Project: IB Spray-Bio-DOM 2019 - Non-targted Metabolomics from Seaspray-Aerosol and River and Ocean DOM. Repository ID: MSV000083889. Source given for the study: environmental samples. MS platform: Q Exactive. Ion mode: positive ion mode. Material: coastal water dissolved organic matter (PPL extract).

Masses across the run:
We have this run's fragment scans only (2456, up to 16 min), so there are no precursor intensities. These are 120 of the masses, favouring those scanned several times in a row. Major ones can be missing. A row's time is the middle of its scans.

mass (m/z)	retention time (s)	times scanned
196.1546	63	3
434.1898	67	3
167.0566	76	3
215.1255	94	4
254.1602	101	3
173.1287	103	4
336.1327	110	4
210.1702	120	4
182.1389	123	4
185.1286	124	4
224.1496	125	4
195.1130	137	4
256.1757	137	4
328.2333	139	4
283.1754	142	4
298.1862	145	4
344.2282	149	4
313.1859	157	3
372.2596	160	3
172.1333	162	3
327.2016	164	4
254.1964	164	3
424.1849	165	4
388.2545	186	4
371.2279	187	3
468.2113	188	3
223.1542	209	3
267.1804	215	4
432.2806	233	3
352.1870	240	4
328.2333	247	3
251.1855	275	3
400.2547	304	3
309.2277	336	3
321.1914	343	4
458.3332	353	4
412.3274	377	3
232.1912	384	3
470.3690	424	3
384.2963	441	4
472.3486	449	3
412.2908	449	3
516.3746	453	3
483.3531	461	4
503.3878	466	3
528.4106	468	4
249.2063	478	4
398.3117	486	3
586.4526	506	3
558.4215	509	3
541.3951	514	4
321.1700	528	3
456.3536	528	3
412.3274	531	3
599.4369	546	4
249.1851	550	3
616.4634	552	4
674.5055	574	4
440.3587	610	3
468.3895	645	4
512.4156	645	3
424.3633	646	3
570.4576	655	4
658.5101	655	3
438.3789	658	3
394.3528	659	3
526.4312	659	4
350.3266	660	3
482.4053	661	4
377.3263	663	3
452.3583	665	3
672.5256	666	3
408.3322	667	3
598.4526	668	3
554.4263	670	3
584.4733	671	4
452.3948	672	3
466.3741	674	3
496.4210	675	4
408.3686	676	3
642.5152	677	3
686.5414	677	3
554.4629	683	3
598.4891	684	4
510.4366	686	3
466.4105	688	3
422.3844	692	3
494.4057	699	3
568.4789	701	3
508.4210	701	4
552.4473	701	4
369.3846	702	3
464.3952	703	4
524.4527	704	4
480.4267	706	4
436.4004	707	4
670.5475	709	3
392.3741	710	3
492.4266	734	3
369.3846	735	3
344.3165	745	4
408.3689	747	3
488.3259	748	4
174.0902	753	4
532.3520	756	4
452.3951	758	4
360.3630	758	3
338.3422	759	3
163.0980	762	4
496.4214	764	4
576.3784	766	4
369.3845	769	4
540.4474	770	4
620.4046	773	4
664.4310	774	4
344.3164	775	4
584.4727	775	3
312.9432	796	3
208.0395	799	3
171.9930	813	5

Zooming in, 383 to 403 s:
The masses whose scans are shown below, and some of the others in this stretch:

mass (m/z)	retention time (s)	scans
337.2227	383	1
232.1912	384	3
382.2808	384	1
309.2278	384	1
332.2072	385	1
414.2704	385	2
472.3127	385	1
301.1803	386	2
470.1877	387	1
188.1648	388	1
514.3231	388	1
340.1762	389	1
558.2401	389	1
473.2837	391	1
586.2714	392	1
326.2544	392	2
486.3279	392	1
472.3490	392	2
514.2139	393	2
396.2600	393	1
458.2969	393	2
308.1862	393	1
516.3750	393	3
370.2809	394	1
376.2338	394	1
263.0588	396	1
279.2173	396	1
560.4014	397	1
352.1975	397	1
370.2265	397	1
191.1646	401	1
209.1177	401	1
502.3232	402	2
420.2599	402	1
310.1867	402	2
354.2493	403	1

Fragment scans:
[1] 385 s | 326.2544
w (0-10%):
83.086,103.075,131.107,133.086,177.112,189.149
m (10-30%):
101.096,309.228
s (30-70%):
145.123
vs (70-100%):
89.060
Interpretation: Likely formula C15H32O6 ([M+NH4]+, ion C15H36NO6+). Class: Organooxygen compounds.
Possible structures for C15H32O6 [M+NH4]+ (probability):
CCCCOCCOCCOCCOCCOCCCO (in silico) (0.09)
CCCCOCCOCCOCCOCCOCC(C)O (in silico) (0.03)
not listed (0.88)
Assigned peaks:
83.086: C6H11+
89.060: C4H9O2+
101.096: C6H13O+
103.075: C5H11O2+
131.107: C7H15O2+
145.123: C8H17O2+
177.112: C8H17O4+
309.228: C15H33O6+ loss of NH3

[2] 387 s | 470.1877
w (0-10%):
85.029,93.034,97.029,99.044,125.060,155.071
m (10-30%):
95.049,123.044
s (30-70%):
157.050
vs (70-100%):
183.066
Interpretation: Likely formula C18H28O13 ([M+NH4]+, ion C18H32NO13+).
Assigned peaks:
85.029: C4H5O2+
93.034: C6H5O+
95.049: C6H7O+
97.029: C5H5O2+
99.044: C5H7O2+
123.044: C7H7O2+
125.060: C7H9O2+
155.071: C8H11O3+
157.050: C7H9O4+
183.066: C9H11O4+

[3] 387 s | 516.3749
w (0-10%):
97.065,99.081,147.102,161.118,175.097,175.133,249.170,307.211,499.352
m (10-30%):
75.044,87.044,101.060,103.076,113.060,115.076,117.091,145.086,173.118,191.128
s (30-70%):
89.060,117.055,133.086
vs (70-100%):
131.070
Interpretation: Likely formula C24H50O10 ([M+NH4]+, ion C24H54NO10+). Class: Organooxygen compounds.
Assigned peaks:
75.044: C3H7O2+
87.044: C4H7O2+
89.060: C4H9O2+
97.065: C6H9O+
99.081: C6H11O+
101.060: C5H9O2+
103.076: C5H11O2+
113.060: C6H9O2+
115.076: C6H11O2+
117.055: C5H9O3+
117.091: C6H13O2+
131.070: C6H11O3+
145.086: C7H13O3+
147.102: C7H15O3+
161.118: C8H17O3+
173.118: C9H17O3+
175.097: C8H15O4+
175.133: C9H19O3+
191.128: C9H19O4+
249.170: C12H25O5+

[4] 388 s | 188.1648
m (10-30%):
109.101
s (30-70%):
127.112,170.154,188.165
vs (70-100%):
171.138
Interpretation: Ion formula C10H22NO2+; adduct and structure open.
Assigned peaks:
109.101: C8H13+
127.112: C8H15O+ loss of C2H7NO
170.154: C10H20NO+ loss of H2O
171.138: C10H19O2+ loss of NH3
188.165: precursor

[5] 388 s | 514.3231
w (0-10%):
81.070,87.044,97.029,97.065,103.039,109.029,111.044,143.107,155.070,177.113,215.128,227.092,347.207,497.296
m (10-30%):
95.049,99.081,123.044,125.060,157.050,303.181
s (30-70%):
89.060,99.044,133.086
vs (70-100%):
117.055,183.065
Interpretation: Ion formula probably C23H48NO11+.
Assigned peaks:
81.070: C6H9+
87.044: C4H7O2+
89.060: C4H9O2+
95.049: C6H7O+
97.029: C5H5O2+
97.065: C6H9O+
99.044: C5H7O2+
99.081: C6H11O+
103.039: C4H7O3+
109.029: C6H5O2+
111.044: C6H7O2+
117.055: C5H9O3+
123.044: C7H7O2+
125.060: C7H9O2+
143.107: C8H15O2+
155.070: C8H11O3+
157.050: C7H9O4+
177.113: C8H17O4+
183.065: C9H11O4+
215.128: C11H19O4+
227.092: C11H15O5+
497.296: C23H45O11+ loss of NH3

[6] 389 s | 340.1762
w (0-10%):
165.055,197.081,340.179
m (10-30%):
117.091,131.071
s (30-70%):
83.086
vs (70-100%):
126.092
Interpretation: Ion formula C17H26NO6+; adduct and structure open.
Assigned peaks:
83.086: C6H11+
117.091: C6H13O2+
126.092: C7H12NO+
131.071: C6H11O3+
165.055: C9H9O3+
197.081: C10H13O4+
340.179: precursor

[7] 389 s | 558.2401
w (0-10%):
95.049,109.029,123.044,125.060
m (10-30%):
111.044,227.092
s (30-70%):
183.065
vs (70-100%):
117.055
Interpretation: Small ions: 125.060 C7H9O2+, 123.044 C7H7O2+, 117.055 C5H9O3+, 111.044 C6H7O2+, 109.029 C6H5O2+, 95.049 C6H7O+.

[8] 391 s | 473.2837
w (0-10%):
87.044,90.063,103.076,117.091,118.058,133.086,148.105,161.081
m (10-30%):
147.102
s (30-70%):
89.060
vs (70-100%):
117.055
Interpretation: Small ions: 161.081 C7H13O4+, 147.102 C7H15O3+, 117.091 C6H13O2+, 117.055 C5H9O3+, 89.060 C4H9O2+, 87.044 C4H7O2+.

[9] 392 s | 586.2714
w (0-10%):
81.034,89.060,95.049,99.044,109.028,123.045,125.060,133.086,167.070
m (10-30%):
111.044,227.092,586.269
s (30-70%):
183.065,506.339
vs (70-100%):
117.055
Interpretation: Likely formula C24H40O15 ([M+NH4]+, ion C24H44NO15+).
Assigned peaks:
81.034: C5H5O+
89.060: C4H9O2+
95.049: C6H7O+
99.044: C5H7O2+
109.028: C6H5O2+
111.044: C6H7O2+
117.055: C5H9O3+
123.045: C7H7O2+
125.060: C7H9O2+
167.070: C9H11O3+
183.065: C9H11O4+
227.092: C11H15O5+
586.269: precursor

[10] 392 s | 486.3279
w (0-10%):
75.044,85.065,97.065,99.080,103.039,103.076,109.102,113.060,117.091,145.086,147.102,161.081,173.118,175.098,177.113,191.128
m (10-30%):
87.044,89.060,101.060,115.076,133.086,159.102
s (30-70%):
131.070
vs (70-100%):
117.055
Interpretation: Likely formula C22H44O10 ([M+NH4]+, ion C22H48NO10+). Class: Carboxylic acids and derivatives.
Possible structures for C22H44O10 [M+NH4]+ (probability):
COCCOCCOCCOCCOCCOCCOCCOCCC(=O)OC(C)(C)C (0.16)
CCCCOCCOCCOCCOCCOCCOCCOCCOCCC(=O)OC (0.11)
CCOC(=O)CCOCCOCCOCCOCCOCCOCCOCCOC(C)C (0.05)
not listed (0.68)
Assigned peaks:
75.044: C3H7O2+
85.065: C5H9O+
87.044: C4H7O2+
89.060: C4H9O2+
97.065: C6H9O+
99.080: C6H11O+
101.060: C5H9O2+
103.039: C4H7O3+
103.076: C5H11O2+
109.102: C8H13+
113.060: C6H9O2+
115.076: C6H11O2+
117.055: C5H9O3+
117.091: C6H13O2+
131.070: C6H11O3+
145.086: C7H13O3+
147.102: C7H15O3+
159.102: C8H15O3+
161.081: C7H13O4+
173.118: C9H17O3+
177.113: C8H17O4+
191.128: C9H19O4+

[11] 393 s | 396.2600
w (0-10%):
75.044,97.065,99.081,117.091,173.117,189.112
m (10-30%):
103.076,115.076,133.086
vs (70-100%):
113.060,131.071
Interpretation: Likely formula C18H34O8 ([M+NH4]+, ion C18H38NO8+).
Assigned peaks:
75.044: C3H7O2+
97.065: C6H9O+
99.081: C6H11O+
103.076: C5H11O2+
113.060: C6H9O2+
115.076: C6H11O2+
117.091: C6H13O2+
131.071: C6H11O3+
173.117: C9H17O3+
189.112: C9H17O4+

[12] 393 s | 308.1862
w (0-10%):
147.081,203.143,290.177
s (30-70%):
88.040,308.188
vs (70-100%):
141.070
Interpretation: Likely formula C17H25NO4 ([M+H]+, ion C17H26NO4+).
Possible structures for C17H25NO4 [M+H]+ (probability):
CC(C)(C)c1ccc(CCCNC(CC(=O)O)C(=O)O)cc1 (0.11)
CC(C)(C)c1ccc(CCCC(=O)NC(CO)C(=O)O)cc1 (0.05)
not listed (0.84)
Assigned peaks:
88.040: C3H6NO2+
141.070: C11H9+
147.081: C10H11O+
203.143: C14H19O+
308.188: precursor

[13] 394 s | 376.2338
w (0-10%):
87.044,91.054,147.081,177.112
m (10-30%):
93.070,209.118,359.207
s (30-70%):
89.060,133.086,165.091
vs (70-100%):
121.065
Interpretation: Likely OCCOCCOCCOCCOCCOCCOc1ccccc1 (C18H30O7, [M+NH4]+). Class: Phenol ethers.
Possible structures for C18H30O7 [M+NH4]+ (probability):
OCCOCCOCCOCCOCCOCCOc1ccccc1 (0.78)
not listed (0.22)
Assigned peaks:
87.044: C4H7O2+
89.060: C4H9O2+ (piece *CCOCCO)
91.054: C7H7+
93.070: C7H9+
121.065: C8H9O+ (piece *CCOc1ccccc1)
147.081: C10H11O+
165.091: C10H13O2+ (piece *CCOCCOc1ccccc1)
177.112: C8H17O4+ (piece *CCOCCOCCOCCO)
359.207: C18H31O7+ loss of NH3

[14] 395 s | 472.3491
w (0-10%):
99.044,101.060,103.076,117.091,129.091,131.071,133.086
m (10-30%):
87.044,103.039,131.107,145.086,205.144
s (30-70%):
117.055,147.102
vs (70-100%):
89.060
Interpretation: Likely formula C22H46O9 ([M+NH4]+, ion C22H50NO9+). Class: Organooxygen compounds.
Assigned peaks:
87.044: C4H7O2+
89.060: C4H9O2+
99.044: C5H7O2+
101.060: C5H9O2+
103.039: C4H7O3+
103.076: C5H11O2+
117.055: C5H9O3+
117.091: C6H13O2+
129.091: C7H13O2+
131.071: C6H11O3+
131.107: C7H15O2+
145.086: C7H13O3+
147.102: C7H15O3+
205.144: C10H21O4+

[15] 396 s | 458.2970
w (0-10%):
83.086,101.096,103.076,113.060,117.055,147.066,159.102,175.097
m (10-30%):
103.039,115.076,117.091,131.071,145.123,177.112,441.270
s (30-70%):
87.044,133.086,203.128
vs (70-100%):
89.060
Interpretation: Likely formula C20H40O10 ([M+NH4]+, ion C20H44NO10+).
Assigned peaks:
83.086: C6H11+
87.044: C4H7O2+
89.060: C4H9O2+
101.096: C6H13O+
103.039: C4H7O3+
103.076: C5H11O2+
113.060: C6H9O2+
115.076: C6H11O2+
117.055: C5H9O3+
117.091: C6H13O2+
131.071: C6H11O3+
145.123: C8H17O2+
147.066: C6H11O4+
159.102: C8H15O3+
175.097: C8H15O4+
177.112: C8H17O4+
203.128: C10H19O4+
441.270: C20H41O10+ loss of NH3

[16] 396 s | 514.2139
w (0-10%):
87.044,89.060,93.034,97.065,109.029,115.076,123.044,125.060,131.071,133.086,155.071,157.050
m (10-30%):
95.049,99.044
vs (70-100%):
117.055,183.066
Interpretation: Likely formula C20H32O14 ([M+NH4]+, ion C20H36NO14+).
Assigned peaks:
87.044: C4H7O2+
89.060: C4H9O2+
93.034: C6H5O+
95.049: C6H7O+
97.065: C6H9O+
99.044: C5H7O2+
109.029: C6H5O2+
115.076: C6H11O2+
117.055: C5H9O3+
123.044: C7H7O2+
125.060: C7H9O2+
131.071: C6H11O3+
155.071: C8H11O3+
157.050: C7H9O4+
183.066: C9H11O4+

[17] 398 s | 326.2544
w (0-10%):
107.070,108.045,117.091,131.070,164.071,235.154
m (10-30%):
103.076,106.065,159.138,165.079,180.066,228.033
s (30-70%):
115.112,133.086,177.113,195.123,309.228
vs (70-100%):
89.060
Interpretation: Likely formula C15H32O6 ([M+NH4]+, ion C15H36NO6+). Class: Organooxygen compounds.
Possible structures for C15H32O6 [M+NH4]+ (probability):
CCCCOCC(C)OCCOCCOCCOCCO (0.25)
CCCCOCCCOCCOCCOCCOCCO (in silico) (0.09)
not listed (0.66)
Assigned peaks:
89.060: C4H9O2+
103.076: C5H11O2+
115.112: C7H15O+
117.091: C6H13O2+
131.070: C6H11O3+
159.138: C9H19O2+
177.113: C8H17O4+
195.123: C8H19O5+
309.228: C15H33O6+ loss of NH3

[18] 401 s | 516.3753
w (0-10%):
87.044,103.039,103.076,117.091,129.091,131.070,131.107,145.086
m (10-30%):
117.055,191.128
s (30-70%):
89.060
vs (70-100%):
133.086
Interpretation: Likely formula C24H50O10 ([M+NH4]+, ion C24H54NO10+). Class: Organooxygen compounds.
Assigned peaks:
87.044: C4H7O2+
89.060: C4H9O2+
103.039: C4H7O3+
103.076: C5H11O2+
117.055: C5H9O3+
117.091: C6H13O2+
129.091: C7H13O2+
131.070: C6H11O3+
131.107: C7H15O2+
145.086: C7H13O3+
191.128: C9H19O4+

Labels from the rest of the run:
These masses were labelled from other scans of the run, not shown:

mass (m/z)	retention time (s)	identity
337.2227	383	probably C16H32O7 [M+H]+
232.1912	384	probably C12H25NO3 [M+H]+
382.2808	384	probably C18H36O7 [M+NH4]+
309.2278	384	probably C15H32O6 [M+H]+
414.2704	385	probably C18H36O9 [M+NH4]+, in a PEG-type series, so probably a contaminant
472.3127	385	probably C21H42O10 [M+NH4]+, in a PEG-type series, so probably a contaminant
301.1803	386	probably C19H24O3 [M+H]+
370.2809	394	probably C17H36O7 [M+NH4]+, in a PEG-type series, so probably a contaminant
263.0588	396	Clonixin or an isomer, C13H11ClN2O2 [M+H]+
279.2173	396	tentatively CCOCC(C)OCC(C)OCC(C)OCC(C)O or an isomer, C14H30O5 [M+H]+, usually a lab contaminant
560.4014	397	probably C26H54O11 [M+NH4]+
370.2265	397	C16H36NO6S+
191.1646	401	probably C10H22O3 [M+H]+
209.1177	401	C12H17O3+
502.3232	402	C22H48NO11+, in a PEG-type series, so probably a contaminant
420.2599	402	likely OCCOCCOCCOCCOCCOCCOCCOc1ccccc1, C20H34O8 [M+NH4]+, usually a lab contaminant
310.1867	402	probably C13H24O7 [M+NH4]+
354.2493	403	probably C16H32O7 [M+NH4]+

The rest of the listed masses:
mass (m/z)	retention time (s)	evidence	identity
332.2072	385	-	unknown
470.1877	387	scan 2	probably C18H28O13 [M+NH4]+
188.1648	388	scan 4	C10H22NO2+
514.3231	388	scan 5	tentatively C23H48NO11+, in a PEG-type series, so probably a contaminant
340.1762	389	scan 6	C17H26NO6+
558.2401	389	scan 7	unknown
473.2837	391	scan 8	unknown
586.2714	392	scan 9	probably C24H40O15 [M+NH4]+
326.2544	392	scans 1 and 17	probably C15H32O6 [M+NH4]+, in a PEG-type series, so probably a contaminant
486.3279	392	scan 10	probably C22H44O10 [M+NH4]+
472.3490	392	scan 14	probably C22H46O9 [M+NH4]+
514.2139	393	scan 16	probably C20H32O14 [M+NH4]+
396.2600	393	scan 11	probably C18H34O8 [M+NH4]+
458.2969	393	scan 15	probably C20H40O10 [M+NH4]+, in a PEG-type series, so probably a contaminant
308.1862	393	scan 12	probably C17H25NO4 [M+H]+
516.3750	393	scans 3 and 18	probably C24H50O10 [M+NH4]+
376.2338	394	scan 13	likely OCCOCCOCCOCCOCCOCCOc1ccccc1, C18H30O7 [M+NH4]+, usually a lab contaminant
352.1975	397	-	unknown